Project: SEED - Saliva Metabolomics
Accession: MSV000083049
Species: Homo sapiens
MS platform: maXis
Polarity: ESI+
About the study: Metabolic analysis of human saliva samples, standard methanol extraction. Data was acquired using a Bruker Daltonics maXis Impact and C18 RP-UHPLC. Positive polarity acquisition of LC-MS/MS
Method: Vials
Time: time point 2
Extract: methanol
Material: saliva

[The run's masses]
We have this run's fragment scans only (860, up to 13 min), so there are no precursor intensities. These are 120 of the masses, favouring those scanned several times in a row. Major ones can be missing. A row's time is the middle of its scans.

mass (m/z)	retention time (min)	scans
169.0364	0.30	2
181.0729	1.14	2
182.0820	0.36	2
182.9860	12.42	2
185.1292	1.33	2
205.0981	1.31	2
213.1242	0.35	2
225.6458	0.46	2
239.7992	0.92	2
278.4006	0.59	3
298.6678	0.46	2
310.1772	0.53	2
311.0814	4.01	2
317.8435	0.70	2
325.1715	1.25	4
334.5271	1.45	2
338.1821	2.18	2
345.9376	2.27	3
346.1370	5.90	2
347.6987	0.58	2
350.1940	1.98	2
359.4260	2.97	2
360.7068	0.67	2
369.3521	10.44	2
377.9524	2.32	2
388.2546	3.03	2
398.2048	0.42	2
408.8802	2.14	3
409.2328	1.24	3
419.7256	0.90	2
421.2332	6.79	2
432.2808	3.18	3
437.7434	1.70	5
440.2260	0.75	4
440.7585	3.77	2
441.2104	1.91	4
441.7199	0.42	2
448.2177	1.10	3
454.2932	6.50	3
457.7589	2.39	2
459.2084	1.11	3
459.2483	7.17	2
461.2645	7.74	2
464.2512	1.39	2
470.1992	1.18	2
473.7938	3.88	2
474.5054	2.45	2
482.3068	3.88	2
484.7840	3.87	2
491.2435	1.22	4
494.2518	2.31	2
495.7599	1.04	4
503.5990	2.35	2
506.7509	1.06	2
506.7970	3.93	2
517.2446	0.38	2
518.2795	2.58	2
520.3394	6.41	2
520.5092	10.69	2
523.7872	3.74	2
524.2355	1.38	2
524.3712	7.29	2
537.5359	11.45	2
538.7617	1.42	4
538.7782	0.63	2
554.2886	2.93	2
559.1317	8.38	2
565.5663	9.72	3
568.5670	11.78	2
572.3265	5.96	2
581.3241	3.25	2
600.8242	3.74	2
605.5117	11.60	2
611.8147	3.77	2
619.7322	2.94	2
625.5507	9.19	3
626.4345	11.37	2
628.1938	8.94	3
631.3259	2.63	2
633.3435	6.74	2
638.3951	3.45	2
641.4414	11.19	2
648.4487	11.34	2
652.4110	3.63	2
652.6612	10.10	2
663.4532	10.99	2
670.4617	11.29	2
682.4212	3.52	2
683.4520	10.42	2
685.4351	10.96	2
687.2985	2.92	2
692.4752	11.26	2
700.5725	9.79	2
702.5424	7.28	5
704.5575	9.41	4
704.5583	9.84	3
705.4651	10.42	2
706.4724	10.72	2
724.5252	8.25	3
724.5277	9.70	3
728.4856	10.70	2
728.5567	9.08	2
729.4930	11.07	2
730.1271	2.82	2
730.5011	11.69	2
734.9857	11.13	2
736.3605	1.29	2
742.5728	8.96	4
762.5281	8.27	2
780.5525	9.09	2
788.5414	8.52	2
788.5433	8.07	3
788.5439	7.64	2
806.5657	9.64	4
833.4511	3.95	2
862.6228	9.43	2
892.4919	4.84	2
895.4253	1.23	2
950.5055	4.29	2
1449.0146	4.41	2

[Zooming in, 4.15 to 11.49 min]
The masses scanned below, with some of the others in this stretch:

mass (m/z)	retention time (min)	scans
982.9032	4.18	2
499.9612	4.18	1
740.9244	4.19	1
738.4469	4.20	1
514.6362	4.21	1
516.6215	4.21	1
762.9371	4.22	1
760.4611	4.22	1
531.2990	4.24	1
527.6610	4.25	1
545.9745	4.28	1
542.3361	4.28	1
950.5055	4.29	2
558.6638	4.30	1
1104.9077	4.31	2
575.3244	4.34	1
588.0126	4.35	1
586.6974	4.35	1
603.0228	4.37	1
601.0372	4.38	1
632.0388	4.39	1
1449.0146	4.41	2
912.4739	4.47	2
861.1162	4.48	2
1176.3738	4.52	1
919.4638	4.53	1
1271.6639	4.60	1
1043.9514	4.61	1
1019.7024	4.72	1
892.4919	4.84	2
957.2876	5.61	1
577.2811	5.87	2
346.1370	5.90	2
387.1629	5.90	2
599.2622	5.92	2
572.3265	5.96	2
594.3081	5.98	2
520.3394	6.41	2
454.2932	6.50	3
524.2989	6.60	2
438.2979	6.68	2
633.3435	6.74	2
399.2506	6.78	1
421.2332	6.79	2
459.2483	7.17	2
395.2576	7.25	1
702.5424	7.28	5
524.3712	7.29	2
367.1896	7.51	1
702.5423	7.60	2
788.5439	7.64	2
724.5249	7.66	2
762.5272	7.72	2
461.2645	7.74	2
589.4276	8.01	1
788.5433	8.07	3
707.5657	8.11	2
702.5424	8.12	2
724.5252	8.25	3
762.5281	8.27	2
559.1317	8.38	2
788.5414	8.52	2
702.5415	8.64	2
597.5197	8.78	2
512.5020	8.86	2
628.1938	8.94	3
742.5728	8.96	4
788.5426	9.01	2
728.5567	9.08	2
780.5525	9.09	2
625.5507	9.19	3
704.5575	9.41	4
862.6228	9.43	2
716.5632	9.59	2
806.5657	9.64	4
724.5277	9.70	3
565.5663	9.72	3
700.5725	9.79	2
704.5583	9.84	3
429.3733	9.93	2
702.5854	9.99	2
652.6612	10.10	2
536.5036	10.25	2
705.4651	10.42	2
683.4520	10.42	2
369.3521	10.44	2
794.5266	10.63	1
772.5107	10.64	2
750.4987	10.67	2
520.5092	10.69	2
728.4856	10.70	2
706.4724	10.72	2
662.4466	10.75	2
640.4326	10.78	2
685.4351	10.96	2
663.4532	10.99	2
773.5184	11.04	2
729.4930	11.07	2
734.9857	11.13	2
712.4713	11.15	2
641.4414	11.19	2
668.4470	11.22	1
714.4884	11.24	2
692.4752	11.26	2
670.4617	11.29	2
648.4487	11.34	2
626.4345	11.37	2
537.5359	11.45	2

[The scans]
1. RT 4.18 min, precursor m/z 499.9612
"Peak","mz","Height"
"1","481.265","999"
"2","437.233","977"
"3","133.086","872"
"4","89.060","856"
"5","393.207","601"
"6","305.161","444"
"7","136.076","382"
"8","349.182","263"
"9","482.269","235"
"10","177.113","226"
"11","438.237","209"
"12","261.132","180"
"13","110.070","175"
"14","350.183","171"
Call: Small ions: 89.060 C4H9O2+. Formula: undetermined. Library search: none.

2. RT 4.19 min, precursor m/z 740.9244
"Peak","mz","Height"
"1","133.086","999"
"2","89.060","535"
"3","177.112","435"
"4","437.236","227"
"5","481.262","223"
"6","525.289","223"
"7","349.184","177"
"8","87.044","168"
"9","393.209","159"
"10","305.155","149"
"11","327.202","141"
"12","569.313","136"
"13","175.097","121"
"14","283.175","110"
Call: Small ions: 89.060 C4H9O2+, 87.044 C4H7O2+. Formula: undetermined. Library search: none.

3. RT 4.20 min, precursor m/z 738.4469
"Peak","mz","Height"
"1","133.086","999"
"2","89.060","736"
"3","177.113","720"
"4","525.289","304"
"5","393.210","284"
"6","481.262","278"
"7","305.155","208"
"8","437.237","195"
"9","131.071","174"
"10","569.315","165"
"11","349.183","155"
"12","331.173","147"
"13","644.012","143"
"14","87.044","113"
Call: Small ions: 89.060 C4H9O2+, 87.044 C4H7O2+. Formula: undetermined. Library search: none.

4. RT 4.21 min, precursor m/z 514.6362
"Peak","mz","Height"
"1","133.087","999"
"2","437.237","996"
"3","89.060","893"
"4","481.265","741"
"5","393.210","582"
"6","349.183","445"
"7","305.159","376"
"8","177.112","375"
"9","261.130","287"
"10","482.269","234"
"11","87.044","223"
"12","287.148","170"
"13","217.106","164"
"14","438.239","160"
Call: Small ions: 89.060 C4H9O2+, 87.044 C4H7O2+. Formula: undetermined. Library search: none.

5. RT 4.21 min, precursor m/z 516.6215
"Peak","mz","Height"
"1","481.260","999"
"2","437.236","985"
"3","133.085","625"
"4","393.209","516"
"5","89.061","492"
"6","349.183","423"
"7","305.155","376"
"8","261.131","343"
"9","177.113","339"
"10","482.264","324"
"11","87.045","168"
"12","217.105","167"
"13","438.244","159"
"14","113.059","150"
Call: Small ions: 89.061 C4H9O2+, 87.045 C4H7O2+. Formula: undetermined. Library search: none.

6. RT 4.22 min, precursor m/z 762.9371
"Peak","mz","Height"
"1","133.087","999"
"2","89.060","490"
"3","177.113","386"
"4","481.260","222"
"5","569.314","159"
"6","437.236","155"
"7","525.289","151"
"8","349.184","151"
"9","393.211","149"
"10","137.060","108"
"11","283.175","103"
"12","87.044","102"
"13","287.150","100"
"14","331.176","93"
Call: Small ions: 133.087 C6H13O3+, 89.060 C4H9O2+, 87.044 C4H7O2+. Formula: undetermined. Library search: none.

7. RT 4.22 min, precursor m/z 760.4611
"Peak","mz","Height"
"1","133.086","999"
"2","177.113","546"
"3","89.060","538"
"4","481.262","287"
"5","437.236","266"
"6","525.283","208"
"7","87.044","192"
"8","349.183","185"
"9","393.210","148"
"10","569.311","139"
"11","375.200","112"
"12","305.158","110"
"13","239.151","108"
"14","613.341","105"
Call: Small ions: 89.060 C4H9O2+, 87.044 C4H7O2+. Formula: undetermined. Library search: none.

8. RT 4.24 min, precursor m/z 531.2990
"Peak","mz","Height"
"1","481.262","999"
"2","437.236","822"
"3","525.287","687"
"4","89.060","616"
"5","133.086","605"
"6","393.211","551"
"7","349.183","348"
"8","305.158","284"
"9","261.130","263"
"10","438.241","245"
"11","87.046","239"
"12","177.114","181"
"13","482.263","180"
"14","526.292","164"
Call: Small ions: 89.060 C4H9O2+. Formula: undetermined. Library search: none.

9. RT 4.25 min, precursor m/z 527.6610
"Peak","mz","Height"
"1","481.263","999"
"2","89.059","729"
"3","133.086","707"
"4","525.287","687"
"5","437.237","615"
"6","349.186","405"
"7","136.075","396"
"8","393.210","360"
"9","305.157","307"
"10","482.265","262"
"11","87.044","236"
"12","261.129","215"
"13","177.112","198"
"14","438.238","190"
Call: Small ions: 89.059 C4H9O2+, 87.044 C4H7O2+. Formula: undetermined. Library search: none.

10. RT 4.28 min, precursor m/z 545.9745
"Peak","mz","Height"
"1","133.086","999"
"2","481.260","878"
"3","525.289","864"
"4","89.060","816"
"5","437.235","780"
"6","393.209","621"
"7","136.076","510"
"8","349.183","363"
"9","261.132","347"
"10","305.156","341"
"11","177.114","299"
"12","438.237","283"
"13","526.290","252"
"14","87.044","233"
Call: Small ions: 89.060 C4H9O2+, 87.044 C4H7O2+. Formula: undetermined. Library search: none.

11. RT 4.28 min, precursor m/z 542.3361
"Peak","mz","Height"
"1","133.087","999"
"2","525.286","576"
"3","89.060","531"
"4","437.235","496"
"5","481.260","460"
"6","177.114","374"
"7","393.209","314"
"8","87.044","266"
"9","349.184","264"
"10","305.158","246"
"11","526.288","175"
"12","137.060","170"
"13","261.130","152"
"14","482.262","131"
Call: Small ions: 89.060 C4H9O2+, 87.044 C4H7O2+. Formula: undetermined. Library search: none.

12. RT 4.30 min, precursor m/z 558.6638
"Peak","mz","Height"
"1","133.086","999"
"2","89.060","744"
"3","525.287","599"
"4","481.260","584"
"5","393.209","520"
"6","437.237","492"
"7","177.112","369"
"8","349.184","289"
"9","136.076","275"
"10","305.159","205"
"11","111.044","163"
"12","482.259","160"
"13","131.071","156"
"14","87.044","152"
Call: Small ions: 131.071 C6H11O3+, 89.060 C4H9O2+, 87.044 C4H7O2+. Formula: undetermined. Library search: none.

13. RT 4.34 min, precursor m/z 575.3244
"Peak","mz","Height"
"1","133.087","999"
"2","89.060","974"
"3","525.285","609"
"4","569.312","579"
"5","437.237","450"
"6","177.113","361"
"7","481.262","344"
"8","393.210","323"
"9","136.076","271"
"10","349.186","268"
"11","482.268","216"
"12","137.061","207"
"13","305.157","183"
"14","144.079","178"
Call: Small ions: 137.061 C8H9O2+, 89.060 C4H9O2+. Formula: undetermined. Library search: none.

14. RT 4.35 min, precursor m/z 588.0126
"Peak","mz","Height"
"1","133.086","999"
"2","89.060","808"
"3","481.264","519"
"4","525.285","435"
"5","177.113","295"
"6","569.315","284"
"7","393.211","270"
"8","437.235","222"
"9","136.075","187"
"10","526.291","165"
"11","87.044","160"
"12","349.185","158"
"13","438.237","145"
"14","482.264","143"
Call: Small ions: 89.060 C4H9O2+, 87.044 C4H7O2+. Formula: undetermined. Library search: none.

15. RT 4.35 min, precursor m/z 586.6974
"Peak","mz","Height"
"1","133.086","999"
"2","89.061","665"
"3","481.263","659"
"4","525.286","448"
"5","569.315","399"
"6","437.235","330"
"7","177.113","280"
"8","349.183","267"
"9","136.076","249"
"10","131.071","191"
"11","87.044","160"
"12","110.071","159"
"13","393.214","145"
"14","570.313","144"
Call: Small ions: 131.071 C6H11O3+, 110.071 C5H8N3+, 89.061 C4H9O2+, 87.044 C4H7O2+. Formula: undetermined. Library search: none.

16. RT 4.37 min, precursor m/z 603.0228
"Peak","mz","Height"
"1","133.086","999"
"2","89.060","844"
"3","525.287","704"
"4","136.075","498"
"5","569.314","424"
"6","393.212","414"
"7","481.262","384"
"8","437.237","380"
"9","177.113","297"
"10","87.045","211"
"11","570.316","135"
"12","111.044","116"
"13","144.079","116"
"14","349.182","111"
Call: Small ions: 89.060 C4H9O2+, 87.045 C4H7O2+. Formula: undetermined. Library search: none.

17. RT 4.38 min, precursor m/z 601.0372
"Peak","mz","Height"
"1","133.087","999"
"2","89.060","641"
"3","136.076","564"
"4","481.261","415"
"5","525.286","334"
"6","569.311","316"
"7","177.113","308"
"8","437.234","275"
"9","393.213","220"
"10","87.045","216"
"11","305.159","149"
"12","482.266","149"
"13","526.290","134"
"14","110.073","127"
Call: Small ions: 133.087 C6H13O3+, 89.060 C4H9O2+. Formula: undetermined. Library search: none.

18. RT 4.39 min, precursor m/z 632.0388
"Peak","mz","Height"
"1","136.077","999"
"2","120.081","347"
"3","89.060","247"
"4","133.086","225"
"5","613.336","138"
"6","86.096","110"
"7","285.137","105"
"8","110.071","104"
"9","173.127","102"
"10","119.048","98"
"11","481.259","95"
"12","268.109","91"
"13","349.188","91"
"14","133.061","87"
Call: Small ions: 136.077 C8H10NO+, 120.081 C8H10N+, 110.071 C5H8N3+, 89.060 C4H9O2+, 86.096 C5H12N+. Formula: undetermined. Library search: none.

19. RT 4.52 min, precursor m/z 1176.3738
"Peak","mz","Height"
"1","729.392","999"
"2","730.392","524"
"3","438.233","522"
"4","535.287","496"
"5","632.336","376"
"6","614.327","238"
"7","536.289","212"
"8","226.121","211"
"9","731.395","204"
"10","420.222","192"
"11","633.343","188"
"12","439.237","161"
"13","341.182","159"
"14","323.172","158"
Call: Formula: undetermined. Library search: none.

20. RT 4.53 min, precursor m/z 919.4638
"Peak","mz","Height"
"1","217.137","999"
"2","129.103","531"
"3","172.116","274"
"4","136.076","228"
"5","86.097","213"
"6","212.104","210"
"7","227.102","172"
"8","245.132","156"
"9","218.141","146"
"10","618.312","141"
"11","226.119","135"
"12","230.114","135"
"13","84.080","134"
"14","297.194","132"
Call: Small ions: 86.097 C5H12N+, 84.080 C5H10N+. Formula: undetermined. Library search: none.

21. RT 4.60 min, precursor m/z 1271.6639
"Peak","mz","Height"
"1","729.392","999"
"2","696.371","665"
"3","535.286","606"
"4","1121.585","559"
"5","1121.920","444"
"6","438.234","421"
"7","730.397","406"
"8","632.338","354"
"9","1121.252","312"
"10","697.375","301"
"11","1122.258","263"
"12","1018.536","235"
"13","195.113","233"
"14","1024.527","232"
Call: Formula: undetermined. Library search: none.

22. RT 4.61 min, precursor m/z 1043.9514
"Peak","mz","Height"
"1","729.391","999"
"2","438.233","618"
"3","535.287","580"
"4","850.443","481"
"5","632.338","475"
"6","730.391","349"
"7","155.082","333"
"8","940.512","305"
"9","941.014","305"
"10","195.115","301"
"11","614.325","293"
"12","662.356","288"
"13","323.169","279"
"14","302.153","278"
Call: Formula: undetermined. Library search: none.

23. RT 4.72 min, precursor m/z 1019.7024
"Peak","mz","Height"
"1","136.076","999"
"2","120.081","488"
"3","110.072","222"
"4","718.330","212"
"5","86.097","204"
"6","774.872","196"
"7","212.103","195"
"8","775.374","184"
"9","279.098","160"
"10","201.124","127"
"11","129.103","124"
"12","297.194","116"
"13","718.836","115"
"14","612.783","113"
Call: Small ions: 129.103 C6H13N2O+, 120.081 C8H10N+, 86.097 C5H12N+. Formula: undetermined. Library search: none.

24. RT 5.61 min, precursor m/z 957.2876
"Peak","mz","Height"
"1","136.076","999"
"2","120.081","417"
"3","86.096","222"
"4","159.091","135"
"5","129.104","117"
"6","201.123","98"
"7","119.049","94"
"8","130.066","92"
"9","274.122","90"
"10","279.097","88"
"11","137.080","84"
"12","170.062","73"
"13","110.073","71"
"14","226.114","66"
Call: Small ions: 130.066 C9H8N+, 120.081 C8H10N+, 86.096 C5H12N+. Formula: undetermined. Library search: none.

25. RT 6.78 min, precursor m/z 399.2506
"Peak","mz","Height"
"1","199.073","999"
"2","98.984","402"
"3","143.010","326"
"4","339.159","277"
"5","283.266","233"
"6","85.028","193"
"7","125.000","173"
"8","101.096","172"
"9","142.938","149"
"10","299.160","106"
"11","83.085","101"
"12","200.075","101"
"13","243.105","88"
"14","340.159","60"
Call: [M+H]+ of C18H39O7P, probably Tri(butoxyethyl)phosphate, CCCCOCCOP(=O)(OCCOCCCC)OCCOCCCC. Estimated probability 0.89. Likely class: Organic phosphoric acids and derivatives.
Candidates for C18H39O7P [M+H]+, with the chance of each:
  Tri(butoxyethyl)phosphate, CCCCOCCOP(=O)(OCCOCCCC)OCCOCCCC, p=89%
  none of these, p=11%
Peak formulas, by exact mass:
  83.085 = C6H11+
  85.028 = C4H5O2+
  98.984 = H4O4P+
  101.096 = C6H13O+ from *CCOCCCC
  125.000 = C2H6O4P+
  143.010 = C2H8O5P+
  199.073 = C6H16O5P+

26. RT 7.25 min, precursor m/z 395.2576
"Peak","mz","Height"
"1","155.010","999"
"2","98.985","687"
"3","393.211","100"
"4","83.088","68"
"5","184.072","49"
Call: Tentative formulas, best first: C19H40O6P+, score 0.08. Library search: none.

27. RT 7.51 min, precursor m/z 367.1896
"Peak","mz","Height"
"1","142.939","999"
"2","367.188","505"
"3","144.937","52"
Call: Tentative composition C17H36O2PS2+. Estimated probability 0.54.
Peak formulas, by exact mass:
  142.939 = CH4O2PS2+
  367.188 = C17H36O2PS2+ (precursor)

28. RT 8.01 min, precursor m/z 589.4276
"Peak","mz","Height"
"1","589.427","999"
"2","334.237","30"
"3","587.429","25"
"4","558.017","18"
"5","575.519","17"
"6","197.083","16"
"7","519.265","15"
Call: Ion formula C30H62NaO9+; adduct and structure open. This ion alone may not settle the call.

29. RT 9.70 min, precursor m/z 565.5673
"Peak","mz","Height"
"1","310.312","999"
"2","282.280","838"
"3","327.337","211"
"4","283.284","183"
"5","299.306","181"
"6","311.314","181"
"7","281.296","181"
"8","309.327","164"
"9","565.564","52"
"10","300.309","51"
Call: Likely N-[2-(hexadecanoylamino)ethyl]octadecanamide, CCCCCCCCCCCCCCCCCC(=O)NCCNC(=O)CCCCCCCCCCCCCCC or a close isomer (C36H72N2O2, [M+H]+). Estimated probability 0.73.
Peak formulas, by exact mass:
  281.296 = C18H37N2+
  282.280 = C18H36NO+
  299.306 = C18H39N2O+
  309.327 = C20H41N2+
  310.312 = C20H40NO+
  327.337 = C20H43N2O+
  565.564 = C36H73N2O2+ (precursor)

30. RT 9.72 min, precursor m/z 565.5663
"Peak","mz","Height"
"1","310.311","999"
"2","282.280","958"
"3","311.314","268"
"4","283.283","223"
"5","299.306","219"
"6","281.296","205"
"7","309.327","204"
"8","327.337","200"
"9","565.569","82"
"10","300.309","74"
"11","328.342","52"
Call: Likely N-[2-(hexadecanoylamino)ethyl]octadecanamide, CCCCCCCCCCCCCCCCCC(=O)NCCNC(=O)CCCCCCCCCCCCCCC or a close isomer (C36H72N2O2, [M+H]+). Estimated probability 0.73.
Peak formulas, by exact mass:
  281.296 = C18H37N2+
  282.280 = C18H36NO+
  299.306 = C18H39N2O+
  309.327 = C20H41N2+
  310.311 = C20H40NO+
  327.337 = C20H43N2O+
  565.569 = C36H73N2O2+ (precursor)

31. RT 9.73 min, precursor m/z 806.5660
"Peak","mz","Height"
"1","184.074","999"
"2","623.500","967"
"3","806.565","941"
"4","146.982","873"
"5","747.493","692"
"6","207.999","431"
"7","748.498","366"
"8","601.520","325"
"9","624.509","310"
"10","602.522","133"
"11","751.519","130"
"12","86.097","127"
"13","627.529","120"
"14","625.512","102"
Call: Precursor loses C3H9N to 747.493. Small ions: 86.097 C5H12N+. Formula: undetermined. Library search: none. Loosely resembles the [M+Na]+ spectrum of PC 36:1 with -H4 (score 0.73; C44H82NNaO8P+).

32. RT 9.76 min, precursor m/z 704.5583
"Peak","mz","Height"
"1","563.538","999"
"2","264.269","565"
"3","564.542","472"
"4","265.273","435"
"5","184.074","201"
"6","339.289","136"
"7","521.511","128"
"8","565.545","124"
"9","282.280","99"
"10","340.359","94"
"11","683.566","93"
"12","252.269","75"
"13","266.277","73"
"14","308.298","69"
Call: Ion formula C39H79NO7P+; adduct and structure open. Estimated probability 0.96. Likely class: Glycerophospholipids. This scan alone may not settle the call.
Peak formulas, by exact mass:
  184.074 = C5H15NO4P+
  252.269 = C17H34N+
  264.269 = C18H34N+
  282.280 = C18H36NO+
  339.289 = C21H39O3+
  340.359 = C22H46NO+
  521.511 = C38H65+
  563.538 = C37H71O3+

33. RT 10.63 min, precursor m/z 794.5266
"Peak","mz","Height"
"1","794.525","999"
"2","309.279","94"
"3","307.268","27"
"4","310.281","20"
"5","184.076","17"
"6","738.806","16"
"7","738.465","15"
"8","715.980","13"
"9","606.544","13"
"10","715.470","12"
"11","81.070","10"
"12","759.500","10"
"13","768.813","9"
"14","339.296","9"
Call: Precursor loses C4H8 to 738.465. Small ions: 81.070 C6H9+. Formula: undetermined. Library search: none.

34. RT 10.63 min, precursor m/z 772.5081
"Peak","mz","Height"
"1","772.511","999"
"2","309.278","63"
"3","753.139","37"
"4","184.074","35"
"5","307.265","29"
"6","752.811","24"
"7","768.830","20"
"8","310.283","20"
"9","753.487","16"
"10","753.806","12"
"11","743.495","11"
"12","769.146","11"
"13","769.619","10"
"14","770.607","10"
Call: Tentative composition C41H75NO10P+. This scan alone may not settle the call.

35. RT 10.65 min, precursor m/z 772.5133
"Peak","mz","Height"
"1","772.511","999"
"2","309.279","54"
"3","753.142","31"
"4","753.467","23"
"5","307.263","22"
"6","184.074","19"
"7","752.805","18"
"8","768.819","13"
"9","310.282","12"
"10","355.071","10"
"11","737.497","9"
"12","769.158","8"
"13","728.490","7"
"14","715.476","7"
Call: Probably PS 35:3, C41H74NO10P, as [M+H]+.

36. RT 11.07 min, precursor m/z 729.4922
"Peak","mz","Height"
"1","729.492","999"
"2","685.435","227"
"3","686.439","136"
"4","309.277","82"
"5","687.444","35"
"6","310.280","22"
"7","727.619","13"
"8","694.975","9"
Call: Tentative formulas, best first: C41H70NaO9+, score 0.18. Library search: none.

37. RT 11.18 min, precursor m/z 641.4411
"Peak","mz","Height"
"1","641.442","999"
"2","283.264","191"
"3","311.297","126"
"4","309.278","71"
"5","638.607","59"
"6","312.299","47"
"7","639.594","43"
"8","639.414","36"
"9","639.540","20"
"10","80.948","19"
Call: Tentative formulas, best first: C39H61O7+, score 0.26. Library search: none.

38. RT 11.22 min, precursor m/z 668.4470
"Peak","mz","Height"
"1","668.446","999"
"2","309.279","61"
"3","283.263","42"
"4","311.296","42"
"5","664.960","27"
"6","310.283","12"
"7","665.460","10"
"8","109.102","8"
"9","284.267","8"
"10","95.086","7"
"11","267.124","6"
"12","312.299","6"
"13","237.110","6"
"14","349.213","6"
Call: Small ions: 109.102 C8H13+, 95.086 C7H11+. Formula: undetermined. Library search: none.

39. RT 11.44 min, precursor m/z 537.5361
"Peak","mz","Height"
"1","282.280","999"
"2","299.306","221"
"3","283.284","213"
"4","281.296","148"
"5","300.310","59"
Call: Tentatively N-[2-(hexadecanoylamino)ethyl]hexadecanamide, CCCCCCCCCCCCCCCC(=O)NCCNC(=O)CCCCCCCCCCCCCCC or a related isomer (C34H68N2O2, [M+H]+). Estimated probability 0.68. Likely class: Fatty Acyls.
Peak formulas, by exact mass:
  281.296 = C18H37N2+
  282.280 = C18H36NO+
  299.306 = C18H39N2O+

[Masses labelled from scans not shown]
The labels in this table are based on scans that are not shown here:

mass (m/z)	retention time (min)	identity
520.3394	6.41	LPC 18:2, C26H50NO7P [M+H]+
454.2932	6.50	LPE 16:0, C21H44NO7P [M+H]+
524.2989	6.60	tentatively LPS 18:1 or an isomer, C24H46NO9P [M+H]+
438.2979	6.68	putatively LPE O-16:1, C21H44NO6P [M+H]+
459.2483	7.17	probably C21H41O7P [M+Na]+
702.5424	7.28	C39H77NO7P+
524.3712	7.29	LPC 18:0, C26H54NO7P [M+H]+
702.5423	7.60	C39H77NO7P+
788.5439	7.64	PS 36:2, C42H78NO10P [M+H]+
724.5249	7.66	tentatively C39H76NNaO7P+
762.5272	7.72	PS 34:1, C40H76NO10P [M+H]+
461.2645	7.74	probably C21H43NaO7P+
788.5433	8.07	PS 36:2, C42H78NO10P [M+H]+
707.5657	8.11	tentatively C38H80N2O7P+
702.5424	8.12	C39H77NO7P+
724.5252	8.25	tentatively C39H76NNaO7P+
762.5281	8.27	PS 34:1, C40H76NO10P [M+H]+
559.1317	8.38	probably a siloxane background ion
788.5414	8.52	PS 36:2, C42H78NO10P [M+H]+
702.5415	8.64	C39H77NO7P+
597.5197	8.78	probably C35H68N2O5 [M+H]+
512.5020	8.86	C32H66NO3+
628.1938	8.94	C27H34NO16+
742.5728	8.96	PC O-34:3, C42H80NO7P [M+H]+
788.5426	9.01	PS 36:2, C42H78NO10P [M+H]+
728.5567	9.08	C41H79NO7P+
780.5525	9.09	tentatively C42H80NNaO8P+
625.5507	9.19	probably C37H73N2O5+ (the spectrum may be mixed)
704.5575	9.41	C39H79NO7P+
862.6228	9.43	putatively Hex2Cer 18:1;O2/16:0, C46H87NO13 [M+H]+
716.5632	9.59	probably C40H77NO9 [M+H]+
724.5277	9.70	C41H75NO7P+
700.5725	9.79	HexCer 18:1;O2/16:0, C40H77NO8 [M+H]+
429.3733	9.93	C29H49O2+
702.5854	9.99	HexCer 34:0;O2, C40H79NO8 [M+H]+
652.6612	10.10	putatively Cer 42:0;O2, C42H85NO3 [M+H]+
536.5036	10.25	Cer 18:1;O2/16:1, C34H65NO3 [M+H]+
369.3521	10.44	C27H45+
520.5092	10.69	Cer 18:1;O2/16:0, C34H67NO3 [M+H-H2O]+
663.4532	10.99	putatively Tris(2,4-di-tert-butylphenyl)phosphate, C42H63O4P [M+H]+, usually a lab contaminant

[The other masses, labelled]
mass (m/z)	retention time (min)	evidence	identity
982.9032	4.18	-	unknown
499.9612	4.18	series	likely an ethoxylated polymer, in a series with steps of C2H4O
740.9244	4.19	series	likely an ethoxylated polymer, in a series with steps of C2H4O
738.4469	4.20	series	likely an ethoxylated polymer, in a series with steps of C2H4O
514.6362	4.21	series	likely an ethoxylated polymer, in a series with steps of C2H4O
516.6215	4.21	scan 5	unknown
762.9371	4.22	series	likely an ethoxylated polymer, in a series with steps of C2H4O
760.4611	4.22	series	likely an ethoxylated polymer, in a series with steps of C2H4O
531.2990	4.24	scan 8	unknown
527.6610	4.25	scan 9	unknown
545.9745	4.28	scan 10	unknown
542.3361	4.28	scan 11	unknown
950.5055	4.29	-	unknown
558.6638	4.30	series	likely an ethoxylated polymer, in a series with steps of C2H4O
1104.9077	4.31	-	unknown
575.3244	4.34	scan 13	unknown
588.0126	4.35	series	likely an ethoxylated polymer, in a series with steps of C2H4O
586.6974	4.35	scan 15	unknown
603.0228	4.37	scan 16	unknown
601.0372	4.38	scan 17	unknown
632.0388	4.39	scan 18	unknown
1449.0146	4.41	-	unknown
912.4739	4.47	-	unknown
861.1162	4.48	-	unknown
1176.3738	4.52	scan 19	unknown
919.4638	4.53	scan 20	unknown
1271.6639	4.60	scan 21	unknown
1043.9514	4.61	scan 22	unknown
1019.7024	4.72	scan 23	unknown
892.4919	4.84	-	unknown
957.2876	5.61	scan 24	unknown
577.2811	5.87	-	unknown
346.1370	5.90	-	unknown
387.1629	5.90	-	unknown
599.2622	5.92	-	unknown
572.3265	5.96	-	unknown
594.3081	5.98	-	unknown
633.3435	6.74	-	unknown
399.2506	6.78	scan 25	likely Tri(butoxyethyl)phosphate, C18H39O7P [M+H]+, usually a lab contaminant
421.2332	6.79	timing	probably [M+Na]+ of the molecule that gives 399.2506 (likely Tri(butoxyethyl)phosphate), usually a lab contaminant
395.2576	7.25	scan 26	unknown
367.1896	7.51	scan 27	tentatively C17H36O2PS2+
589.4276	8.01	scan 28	probably C30H62NaO9+
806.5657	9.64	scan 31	unknown
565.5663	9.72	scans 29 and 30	likely N-[2-(hexadecanoylamino)ethyl]octadecanamide or an isomer, C36H72N2O2 [M+H]+, usually a lab contaminant
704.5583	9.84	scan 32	probably C39H79NO7P+
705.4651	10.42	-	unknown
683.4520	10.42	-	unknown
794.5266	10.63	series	likely an ethoxylated polymer, in a series with steps of C2H4O
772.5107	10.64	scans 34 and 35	likely PS 35:3, C41H74NO10P [M+H]+, though it lies in a PEG-type series
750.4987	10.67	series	likely an ethoxylated polymer, in a series with steps of C2H4O
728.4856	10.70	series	likely an ethoxylated polymer, in a series with steps of C2H4O
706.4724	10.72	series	likely an ethoxylated polymer, in a series with steps of C2H4O
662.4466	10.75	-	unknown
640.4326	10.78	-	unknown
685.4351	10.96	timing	probably [M+Na]+ of the molecule that gives 663.4532 (putatively Tris(2,4-di-tert-butylphenyl)phosphate), usually a lab contaminant
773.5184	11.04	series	likely an ethoxylated polymer, in a series with steps of C2H4O
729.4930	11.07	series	likely an ethoxylated polymer, in a series with steps of C2H4O
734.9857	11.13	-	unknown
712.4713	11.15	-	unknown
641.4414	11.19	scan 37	unknown
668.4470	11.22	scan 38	unknown
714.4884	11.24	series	likely an ethoxylated polymer, in a series with steps of C2H4O
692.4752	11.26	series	likely an ethoxylated polymer, in a series with steps of C2H4O
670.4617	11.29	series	likely an ethoxylated polymer, in a series with steps of C2H4O
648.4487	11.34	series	likely an ethoxylated polymer, in a series with steps of C2H4O
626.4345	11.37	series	likely an ethoxylated polymer, in a series with steps of C2H4O
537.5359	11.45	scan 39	tentatively N-[2-(hexadecanoylamino)ethyl]hexadecanamide or an isomer, C34H68N2O2 [M+H]+, usually a lab contaminant

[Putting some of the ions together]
- At 6.78 min, 2 masses probably come from one molecule, likely Tri(butoxyethyl)phosphate (C18H39O7P), usually a lab contaminant: 399.2506 [M+H]+ and 421.2332 [M+Na]+.
- At 10.99 min, 2 masses probably come from one molecule, putatively Tris(2,4-di-tert-butylphenyl)phosphate (C42H63O4P), usually a lab contaminant: 663.4532 [M+H]+ and 685.4351 [M+Na]+.